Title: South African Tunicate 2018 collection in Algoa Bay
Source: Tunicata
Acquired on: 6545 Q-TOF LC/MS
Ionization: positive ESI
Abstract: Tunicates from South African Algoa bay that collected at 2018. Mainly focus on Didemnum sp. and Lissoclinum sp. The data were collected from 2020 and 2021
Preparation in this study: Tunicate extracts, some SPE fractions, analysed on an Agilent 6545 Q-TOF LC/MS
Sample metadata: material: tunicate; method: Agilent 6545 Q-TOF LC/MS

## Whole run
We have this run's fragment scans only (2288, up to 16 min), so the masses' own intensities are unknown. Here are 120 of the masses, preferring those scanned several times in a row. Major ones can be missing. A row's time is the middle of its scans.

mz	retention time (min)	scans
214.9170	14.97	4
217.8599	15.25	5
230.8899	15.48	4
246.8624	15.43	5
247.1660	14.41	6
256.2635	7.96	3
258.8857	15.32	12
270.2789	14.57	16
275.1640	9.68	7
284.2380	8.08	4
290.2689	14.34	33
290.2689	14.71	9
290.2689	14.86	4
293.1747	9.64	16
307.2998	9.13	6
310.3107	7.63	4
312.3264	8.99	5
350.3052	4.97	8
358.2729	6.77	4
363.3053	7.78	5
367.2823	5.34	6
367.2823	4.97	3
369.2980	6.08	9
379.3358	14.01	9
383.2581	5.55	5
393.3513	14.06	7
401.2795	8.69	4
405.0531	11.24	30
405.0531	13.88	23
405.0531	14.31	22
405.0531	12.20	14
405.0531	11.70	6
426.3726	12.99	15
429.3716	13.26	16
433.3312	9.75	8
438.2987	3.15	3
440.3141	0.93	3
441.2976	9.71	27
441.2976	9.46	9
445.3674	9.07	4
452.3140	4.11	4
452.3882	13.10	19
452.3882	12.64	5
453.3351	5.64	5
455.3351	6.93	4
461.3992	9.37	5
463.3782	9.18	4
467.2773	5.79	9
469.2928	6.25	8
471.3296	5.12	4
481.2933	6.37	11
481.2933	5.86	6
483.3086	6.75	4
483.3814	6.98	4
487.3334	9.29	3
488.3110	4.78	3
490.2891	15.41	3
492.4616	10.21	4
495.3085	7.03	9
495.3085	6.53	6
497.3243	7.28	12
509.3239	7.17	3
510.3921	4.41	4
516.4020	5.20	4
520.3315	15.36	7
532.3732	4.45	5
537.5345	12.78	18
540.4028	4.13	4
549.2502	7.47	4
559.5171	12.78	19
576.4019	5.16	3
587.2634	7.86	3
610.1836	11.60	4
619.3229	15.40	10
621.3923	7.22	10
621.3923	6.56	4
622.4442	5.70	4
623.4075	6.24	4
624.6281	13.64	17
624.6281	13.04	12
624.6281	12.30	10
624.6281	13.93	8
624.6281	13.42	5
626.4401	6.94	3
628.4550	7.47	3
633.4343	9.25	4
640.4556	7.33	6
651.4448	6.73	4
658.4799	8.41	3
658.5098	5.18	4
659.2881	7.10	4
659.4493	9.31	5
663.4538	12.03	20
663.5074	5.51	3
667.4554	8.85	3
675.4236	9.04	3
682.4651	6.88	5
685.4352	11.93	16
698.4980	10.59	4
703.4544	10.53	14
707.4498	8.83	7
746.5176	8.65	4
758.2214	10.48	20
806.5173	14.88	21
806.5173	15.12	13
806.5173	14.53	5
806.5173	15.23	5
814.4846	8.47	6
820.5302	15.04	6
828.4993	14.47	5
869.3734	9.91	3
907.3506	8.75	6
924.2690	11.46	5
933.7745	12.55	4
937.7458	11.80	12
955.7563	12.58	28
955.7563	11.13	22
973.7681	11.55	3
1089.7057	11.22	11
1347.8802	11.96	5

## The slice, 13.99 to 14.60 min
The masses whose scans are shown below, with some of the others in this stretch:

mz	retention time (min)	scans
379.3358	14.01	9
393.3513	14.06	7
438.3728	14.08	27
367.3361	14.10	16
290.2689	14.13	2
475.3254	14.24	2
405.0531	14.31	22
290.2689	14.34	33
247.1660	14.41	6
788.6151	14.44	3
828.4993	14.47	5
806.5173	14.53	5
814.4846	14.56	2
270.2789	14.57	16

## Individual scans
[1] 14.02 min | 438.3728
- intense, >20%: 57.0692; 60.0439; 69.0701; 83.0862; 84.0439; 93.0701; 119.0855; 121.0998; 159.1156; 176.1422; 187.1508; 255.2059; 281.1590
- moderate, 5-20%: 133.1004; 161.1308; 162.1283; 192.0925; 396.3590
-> Tentative composition C30H48NO+. This scan alone may not settle the call. Confidence 0.76.
Peak formulas, by exact mass: 192.0925: C15H12+•; 162.1283: C11H16N+; 133.1004: C10H13+; 119.0855: C9H11+; 93.0701: C7H9+; 84.0439: C4H6NO+; 83.0862: C6H11+; 69.0701: C5H9+; 60.0439: C2H6NO+; 57.0692: C4H9+

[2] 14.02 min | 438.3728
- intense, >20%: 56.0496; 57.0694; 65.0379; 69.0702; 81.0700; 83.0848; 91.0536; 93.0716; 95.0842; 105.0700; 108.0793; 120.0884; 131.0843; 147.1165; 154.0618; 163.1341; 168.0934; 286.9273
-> Tentative composition C30H48NO+. This scan alone may not settle the call. Confidence 0.80.
Peak formulas, by exact mass: 168.0934: C13H12+•; 147.1165: C11H15+; 105.0700: C8H9+; 91.0536: C7H7+; 83.0848: C6H11+; 81.0700: C6H9+; 69.0702: C5H9+; 65.0379: C5H5+; 57.0694: C4H9+; 56.0496: C3H6N+

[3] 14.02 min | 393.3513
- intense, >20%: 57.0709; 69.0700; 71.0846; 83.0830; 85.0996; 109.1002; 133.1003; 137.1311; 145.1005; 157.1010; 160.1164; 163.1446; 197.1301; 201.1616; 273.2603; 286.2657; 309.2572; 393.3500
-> Tentative composition C29H45+. Confidence 0.57.
Peak formulas, by exact mass: 393.3500: C29H45+ (precursor); 309.2572: C23H33+ loss of C6H12; 286.2657: C21H34+•; 157.1010: C12H13+; 145.1005: C11H13+; 133.1003: C10H13+; 109.1002: C8H13+; 71.0846: C5H11+; 69.0700: C5H9+

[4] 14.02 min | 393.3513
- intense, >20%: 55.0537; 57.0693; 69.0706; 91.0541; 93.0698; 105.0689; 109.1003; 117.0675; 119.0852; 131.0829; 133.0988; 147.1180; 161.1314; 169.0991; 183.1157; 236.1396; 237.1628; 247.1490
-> Tentative composition C29H45+. Confidence 0.57.
Peak formulas, by exact mass: 237.1628: C18H21+; 183.1157: C14H15+; 161.1314: C12H17+; 119.0852: C9H11+; 109.1003: C8H13+; 105.0689: C8H9+; 93.0698: C7H9+; 91.0541: C7H7+; 69.0706: C5H9+; 57.0693: C4H9+; 55.0537: C4H7+

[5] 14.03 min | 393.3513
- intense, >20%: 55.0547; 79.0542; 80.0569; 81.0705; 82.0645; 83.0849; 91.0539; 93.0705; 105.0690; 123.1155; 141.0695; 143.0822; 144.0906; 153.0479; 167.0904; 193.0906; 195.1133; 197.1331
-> Tentative composition C29H45+. This scan alone may not settle the call. Confidence 0.84.
Peak formulas, by exact mass: 197.1331: C15H17+; 141.0695: C11H9+; 105.0690: C8H9+; 93.0705: C7H9+; 91.0539: C7H7+; 83.0849: C6H11+; 81.0705: C6H9+; 79.0542: C6H7+; 55.0547: C4H7+

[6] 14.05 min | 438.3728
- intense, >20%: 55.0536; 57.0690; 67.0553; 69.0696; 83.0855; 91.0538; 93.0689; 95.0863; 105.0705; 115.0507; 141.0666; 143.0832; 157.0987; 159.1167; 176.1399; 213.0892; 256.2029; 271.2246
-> Tentative composition C30H48NO+. This scan alone may not settle the call. Confidence 0.82.
Peak formulas, by exact mass: 159.1167: C12H15+; 105.0705: C8H9+; 95.0863: C7H11+; 93.0689: C7H9+; 91.0538: C7H7+; 83.0855: C6H11+; 69.0696: C5H9+; 57.0690: C4H9+; 55.0536: C4H7+

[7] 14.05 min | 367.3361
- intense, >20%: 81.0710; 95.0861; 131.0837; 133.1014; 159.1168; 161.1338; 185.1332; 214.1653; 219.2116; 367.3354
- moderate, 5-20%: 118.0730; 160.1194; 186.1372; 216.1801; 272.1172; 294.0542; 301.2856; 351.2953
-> Composition C27H43+; not identified further.

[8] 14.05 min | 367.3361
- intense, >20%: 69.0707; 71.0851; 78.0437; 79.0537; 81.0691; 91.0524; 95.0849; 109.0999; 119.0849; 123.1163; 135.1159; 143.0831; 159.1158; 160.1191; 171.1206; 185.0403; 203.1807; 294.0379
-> Likely 4beta-hydroxy-cholesterol (LMST01010014), CC(C)CCCC(C)C1CCC2C3CC=C4C(O)C(O)CCC4(C)C3CCC12C or a close isomer (C27H46O2, [M+H-2H2O]+). Confidence 0.87. Class: Steroids and steroid derivatives.
Chance of each structure: 4beta-hydroxy-cholesterol (LMST01010014), CC(C)CCCC(C)C1CCC2C3CC=C4C(O)C(O)CCC4(C)C3CCC12C as [M+H-2H2O]+: 0.32; 7alpha-Hydroxycholesterol, CC(C)CCCC(C)C1CCC2C3C(O)C=C4CC(O)CCC4(C)C3CCC12C as [M+H-2H2O]+: 0.10; cholest-5-ene-3beta,24-diol, CC(C)C(O)CCC(C)C1CCC2C3CC=C4CC(O)CCC4(C)C3CCC12C as [M+H-2H2O]+: 0.09; 25-Hydroxycholesterol, CC(CCCC(C)(C)O)C1CCC2C3CC=C4CC(O)CCC4(C)C3CCC12C as [M+H-2H2O]+: 0.08; CC(C)CCCC(C)C1CCC2C3C=CC4=CC=CCC4(C)C3CCC12C as [M+H]+: 0.06; other: 0.35
Peak formulas, by exact mass: 159.1158: C12H15+; 135.1159: C10H15+; 123.1163: C9H15+; 119.0849: C9H11+; 95.0849: C7H11+; 81.0691: C6H9+; 79.0537: C6H7+; 71.0851: C5H11+; 69.0707: C5H9+

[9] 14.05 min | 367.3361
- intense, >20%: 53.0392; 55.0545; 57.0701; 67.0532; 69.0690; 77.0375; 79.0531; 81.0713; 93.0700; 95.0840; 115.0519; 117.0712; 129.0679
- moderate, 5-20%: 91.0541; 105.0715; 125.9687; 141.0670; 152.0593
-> Composition C27H43+; not identified further.

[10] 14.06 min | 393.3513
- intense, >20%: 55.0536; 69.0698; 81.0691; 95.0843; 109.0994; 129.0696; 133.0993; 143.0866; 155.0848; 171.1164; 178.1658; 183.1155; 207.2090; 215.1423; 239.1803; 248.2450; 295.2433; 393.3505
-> Tentative composition C29H45+.

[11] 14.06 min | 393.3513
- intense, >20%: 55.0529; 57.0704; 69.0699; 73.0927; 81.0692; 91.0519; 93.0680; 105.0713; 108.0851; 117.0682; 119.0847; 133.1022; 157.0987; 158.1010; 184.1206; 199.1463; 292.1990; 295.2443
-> Tentative composition C29H45+. This scan alone may not settle the call.

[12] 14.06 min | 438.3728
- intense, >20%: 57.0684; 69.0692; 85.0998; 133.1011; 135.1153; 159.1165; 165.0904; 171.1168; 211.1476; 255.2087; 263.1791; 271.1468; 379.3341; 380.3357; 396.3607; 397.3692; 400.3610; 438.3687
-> Losses from the precursor: C2H2O to 396.3607. Small ions: 171.1168 C13H15+, 159.1165 C12H15+, 133.1011 C10H13+, 69.0692 C5H9+. No confident formula. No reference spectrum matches.

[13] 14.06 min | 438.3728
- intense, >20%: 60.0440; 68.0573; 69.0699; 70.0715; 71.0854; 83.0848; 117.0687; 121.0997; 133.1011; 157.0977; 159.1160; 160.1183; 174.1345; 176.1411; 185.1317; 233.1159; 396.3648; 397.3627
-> Tentative composition C30H48NO+. This scan alone may not settle the call.

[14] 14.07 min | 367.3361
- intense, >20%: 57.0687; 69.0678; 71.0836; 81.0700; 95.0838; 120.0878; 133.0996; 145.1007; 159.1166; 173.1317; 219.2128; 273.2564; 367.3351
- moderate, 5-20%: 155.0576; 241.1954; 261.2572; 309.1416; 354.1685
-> Composition C27H43+; not identified further.

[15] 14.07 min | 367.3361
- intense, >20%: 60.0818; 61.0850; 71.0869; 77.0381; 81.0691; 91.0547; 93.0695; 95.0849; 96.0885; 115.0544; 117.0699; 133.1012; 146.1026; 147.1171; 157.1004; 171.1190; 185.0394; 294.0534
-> Tentative composition C27H43+.

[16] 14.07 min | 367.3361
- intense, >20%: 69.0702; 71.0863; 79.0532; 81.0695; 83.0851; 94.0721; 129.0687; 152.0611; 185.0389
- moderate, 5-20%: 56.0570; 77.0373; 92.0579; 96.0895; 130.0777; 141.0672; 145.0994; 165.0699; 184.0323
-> Tentatively cholest-5-ene-3beta,24-diol, CC(C)C(O)CCC(C)C1CCC2C3CC=C4CC(O)CCC4(C)C3CCC12C or a related isomer (C27H46O2, [M+H-2H2O]+).

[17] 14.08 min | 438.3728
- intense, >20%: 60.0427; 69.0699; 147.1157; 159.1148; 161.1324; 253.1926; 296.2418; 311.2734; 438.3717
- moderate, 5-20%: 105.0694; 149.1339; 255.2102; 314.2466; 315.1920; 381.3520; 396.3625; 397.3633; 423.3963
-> Tentative composition C30H48NO+. This scan alone may not settle the call.

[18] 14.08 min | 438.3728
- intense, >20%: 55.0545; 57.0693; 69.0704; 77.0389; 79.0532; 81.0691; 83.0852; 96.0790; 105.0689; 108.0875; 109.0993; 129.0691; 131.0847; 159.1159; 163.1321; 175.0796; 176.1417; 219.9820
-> Tentative composition C30H48NO+. This scan alone may not settle the call. Confidence 0.78.
Peak formulas, by exact mass: 159.1159: C12H15+; 131.0847: C10H11+; 129.0691: C10H9+; 105.0689: C8H9+; 83.0852: C6H11+; 81.0691: C6H9+; 79.0532: C6H7+; 77.0389: C6H5+; 69.0704: C5H9+; 57.0693: C4H9+; 55.0545: C4H7+

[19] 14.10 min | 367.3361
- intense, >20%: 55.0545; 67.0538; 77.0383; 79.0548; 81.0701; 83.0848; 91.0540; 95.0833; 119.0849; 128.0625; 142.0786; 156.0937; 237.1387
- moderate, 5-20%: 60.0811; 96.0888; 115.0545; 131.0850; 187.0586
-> Tentative composition C27H43+. Confidence 0.85.
Chance of each structure for C27H46O2 [M+H-2H2O]+: cholest-5-ene-3beta,24-diol, CC(C)C(O)CCC(C)C1CCC2C3CC=C4CC(O)CCC4(C)C3CCC12C: 0.24; 25-Hydroxycholesterol, CC(CCCC(C)(C)O)C1CCC2C3CC=C4CC(O)CCC4(C)C3CCC12C: 0.11; 7alpha-Hydroxycholesterol, CC(C)CCCC(C)C1CCC2C3C(O)C=C4CC(O)CCC4(C)C3CCC12C: 0.04; other: 0.61
Peak formulas, by exact mass: 156.0937: C12H12+•; 142.0786: C11H10+•; 131.0850: C10H11+; 128.0625: C10H8+•; 119.0849: C9H11+; 115.0545: C9H7+; 91.0540: C7H7+; 83.0848: C6H11+; 81.0701: C6H9+; 79.0548: C6H7+; 77.0383: C6H5+; 67.0538: C5H7+; 55.0545: C4H7+

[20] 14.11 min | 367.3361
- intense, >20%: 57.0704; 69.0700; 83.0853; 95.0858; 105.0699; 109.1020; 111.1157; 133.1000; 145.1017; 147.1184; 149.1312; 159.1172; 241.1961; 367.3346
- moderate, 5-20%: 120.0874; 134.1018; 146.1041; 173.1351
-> Composition C27H43+; not identified further. Confidence 0.99. Class: Steroids and steroid derivatives.
Peak formulas, by exact mass: 367.3346: C27H43+ (precursor); 241.1961: C18H25+; 159.1172: C12H15+; 145.1017: C11H13+; 109.1020: C8H13+; 105.0699: C8H9+; 95.0858: C7H11+; 83.0853: C6H11+; 69.0700: C5H9+; 57.0704: C4H9+

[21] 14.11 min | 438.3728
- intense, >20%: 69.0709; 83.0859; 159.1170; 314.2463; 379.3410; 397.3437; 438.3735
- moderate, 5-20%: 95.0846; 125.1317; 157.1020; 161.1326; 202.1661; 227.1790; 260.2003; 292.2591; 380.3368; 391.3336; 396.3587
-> Tentative composition C30H48NO+. This scan alone may not settle the call.

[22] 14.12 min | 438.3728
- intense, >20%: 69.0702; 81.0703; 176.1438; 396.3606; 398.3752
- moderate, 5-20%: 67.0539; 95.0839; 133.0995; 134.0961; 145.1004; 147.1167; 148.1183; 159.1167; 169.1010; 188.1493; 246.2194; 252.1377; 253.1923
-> Tentative composition C30H48NO+. This scan alone may not settle the call. Confidence 0.78.
Peak formulas, by exact mass: 396.3606: C28H46N+ loss of C2H2O; 176.1438: C12H18N+; 169.1010: C13H13+; 159.1167: C12H15+; 147.1167: C11H15+; 145.1004: C11H13+; 134.0961: C9H12N+; 81.0703: C6H9+; 69.0702: C5H9+; 67.0539: C5H7+

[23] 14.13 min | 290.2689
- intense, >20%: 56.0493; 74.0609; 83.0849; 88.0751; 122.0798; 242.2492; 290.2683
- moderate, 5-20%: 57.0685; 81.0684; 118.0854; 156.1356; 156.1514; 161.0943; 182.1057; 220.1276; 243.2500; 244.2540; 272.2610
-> Composition C16H36NO3+; not identified further. This scan alone may not settle the call.

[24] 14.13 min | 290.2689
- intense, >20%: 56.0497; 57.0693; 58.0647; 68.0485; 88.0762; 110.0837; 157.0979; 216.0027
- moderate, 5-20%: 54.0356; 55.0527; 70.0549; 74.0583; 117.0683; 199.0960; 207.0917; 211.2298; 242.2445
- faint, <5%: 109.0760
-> Tentative composition C16H36NO3+. Confidence 0.89.
Peak formulas, by exact mass: 88.0762: C4H10NO+; 68.0485: C4H6N+; 58.0647: C3H8N+; 57.0693: C4H9+; 56.0497: C3H6N+

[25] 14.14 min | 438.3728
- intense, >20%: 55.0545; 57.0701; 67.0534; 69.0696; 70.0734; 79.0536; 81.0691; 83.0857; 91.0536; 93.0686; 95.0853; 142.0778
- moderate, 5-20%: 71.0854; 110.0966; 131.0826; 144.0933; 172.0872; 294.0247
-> Tentative composition C30H48NO+. This scan alone may not settle the call. Confidence 0.78.
Peak formulas, by exact mass: 172.0872: C12H12O+•; 144.0933: C11H12+•; 142.0778: C11H10+•; 110.0966: C7H12N+; 95.0853: C7H11+; 91.0536: C7H7+; 83.0857: C6H11+; 81.0691: C6H9+; 79.0536: C6H7+; 71.0854: C5H11+; 69.0696: C5H9+; 67.0534: C5H7+; 57.0701: C4H9+; 55.0545: C4H7+

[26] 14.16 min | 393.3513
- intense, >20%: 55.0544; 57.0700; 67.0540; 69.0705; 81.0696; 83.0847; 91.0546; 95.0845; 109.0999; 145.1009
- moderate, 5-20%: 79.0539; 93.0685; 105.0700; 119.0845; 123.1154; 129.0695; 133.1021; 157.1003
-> Tentative composition C29H45+. Confidence 0.83.
Chance of each structure: 7alpha-Hydroxystigmasterol, CCC(C=CC(C)C1CCC2C3C(O)C=C4CC(O)CCC4(C)C3CCC12C)C(C)C as [M+H-2H2O]+: 0.08; CCC(C=CC(C)C1CCC2C3C=CC4=CC=CCC4(C)C3CCC12C)C(C)C as [M+H]+: 0.05; CCC(C=CC(C)C1CCC2C3CC=C4CC(O)CC(O)C4(C)C3CCC12C)C(C)C as [M+H-2H2O]+: 0.05; other: 0.82
Peak formulas, by exact mass: 157.1003: C12H13+; 145.1009: C11H13+; 133.1021: C10H13+; 129.0695: C10H9+; 119.0845: C9H11+; 105.0700: C8H9+; 95.0845: C7H11+; 91.0546: C7H7+; 83.0847: C6H11+; 81.0696: C6H9+; 79.0539: C6H7+; 69.0705: C5H9+; 67.0540: C5H7+; 57.0700: C4H9+; 55.0544: C4H7+

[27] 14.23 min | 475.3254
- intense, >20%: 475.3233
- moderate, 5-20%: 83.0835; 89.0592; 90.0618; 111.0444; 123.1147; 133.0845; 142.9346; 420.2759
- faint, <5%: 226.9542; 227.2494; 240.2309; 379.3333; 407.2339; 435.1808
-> Small ions: 111.0444 C6H7O2+, 89.0592 C4H9O2+. No confident formula. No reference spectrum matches.

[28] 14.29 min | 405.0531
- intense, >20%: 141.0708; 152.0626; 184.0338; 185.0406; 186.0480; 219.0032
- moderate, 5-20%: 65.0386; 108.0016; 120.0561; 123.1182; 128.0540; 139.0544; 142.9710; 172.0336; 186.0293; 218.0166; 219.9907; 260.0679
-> Tentative composition C24H18ClS2+. Confidence 0.75.
Peak formulas, by exact mass: 219.0032: C12H8ClS+; 184.0338: C12H8S+•; 152.0626: C12H8+•; 142.9710: C6H4ClS+; 139.0544: C11H7+; 65.0386: C5H5+

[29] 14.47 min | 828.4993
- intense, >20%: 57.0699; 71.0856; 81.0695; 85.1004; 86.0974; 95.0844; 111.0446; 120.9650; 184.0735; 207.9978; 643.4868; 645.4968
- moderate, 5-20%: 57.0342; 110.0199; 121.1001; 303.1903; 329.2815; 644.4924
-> Small ions: 111.0446 C6H7O2+, 85.1004 C6H13+, 81.0695 C6H9+, 71.0856 C5H11+, 57.0699 C4H9+, 57.0342 C3H5O+. No confident formula. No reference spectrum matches.

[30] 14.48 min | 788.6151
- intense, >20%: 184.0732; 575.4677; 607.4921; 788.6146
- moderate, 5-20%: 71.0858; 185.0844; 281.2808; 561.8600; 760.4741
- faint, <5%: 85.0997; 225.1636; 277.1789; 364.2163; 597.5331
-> Fragments are those of a phosphatidylcholine. Mass fits PC 36:1, C44H86NO8P, as [M+H]+.
Peak formulas, by exact mass: 788.6146: C44H87NO8P+ (precursor); 277.1789: C17H25O3+; 225.1636: C17H21+; 184.0732: C5H15NO4P+; 71.0858: C5H11+

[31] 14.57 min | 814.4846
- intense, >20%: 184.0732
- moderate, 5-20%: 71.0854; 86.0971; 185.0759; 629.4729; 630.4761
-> Tentative composition C40H74NNaO12P+. Confidence 0.81. Class: Glycerophospholipids.
Peak formulas, by exact mass: 86.0971: C5H12N+; 71.0854: C5H11+

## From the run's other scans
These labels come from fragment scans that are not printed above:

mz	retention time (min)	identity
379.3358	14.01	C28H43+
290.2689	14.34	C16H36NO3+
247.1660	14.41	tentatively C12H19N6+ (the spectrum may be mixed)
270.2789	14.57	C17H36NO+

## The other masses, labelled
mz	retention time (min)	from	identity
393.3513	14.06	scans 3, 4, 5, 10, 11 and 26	tentatively C29H45+
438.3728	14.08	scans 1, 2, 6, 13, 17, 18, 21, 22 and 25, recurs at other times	tentatively C30H48NO+ (perhaps background, or a peak's tail)
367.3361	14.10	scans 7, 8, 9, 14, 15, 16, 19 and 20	likely 4beta-hydroxy-cholesterol (LMST01010014) or an isomer, C27H46O2 [M+H-2H2O]+
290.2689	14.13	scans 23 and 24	probably C16H36NO3+
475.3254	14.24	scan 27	unlabelled
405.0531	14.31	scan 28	tentatively C24H18ClS2+
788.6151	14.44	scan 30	PC 36:1, C44H86NO8P [M+H]+
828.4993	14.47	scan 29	unlabelled
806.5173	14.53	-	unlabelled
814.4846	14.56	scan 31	tentatively C40H74NNaO12P+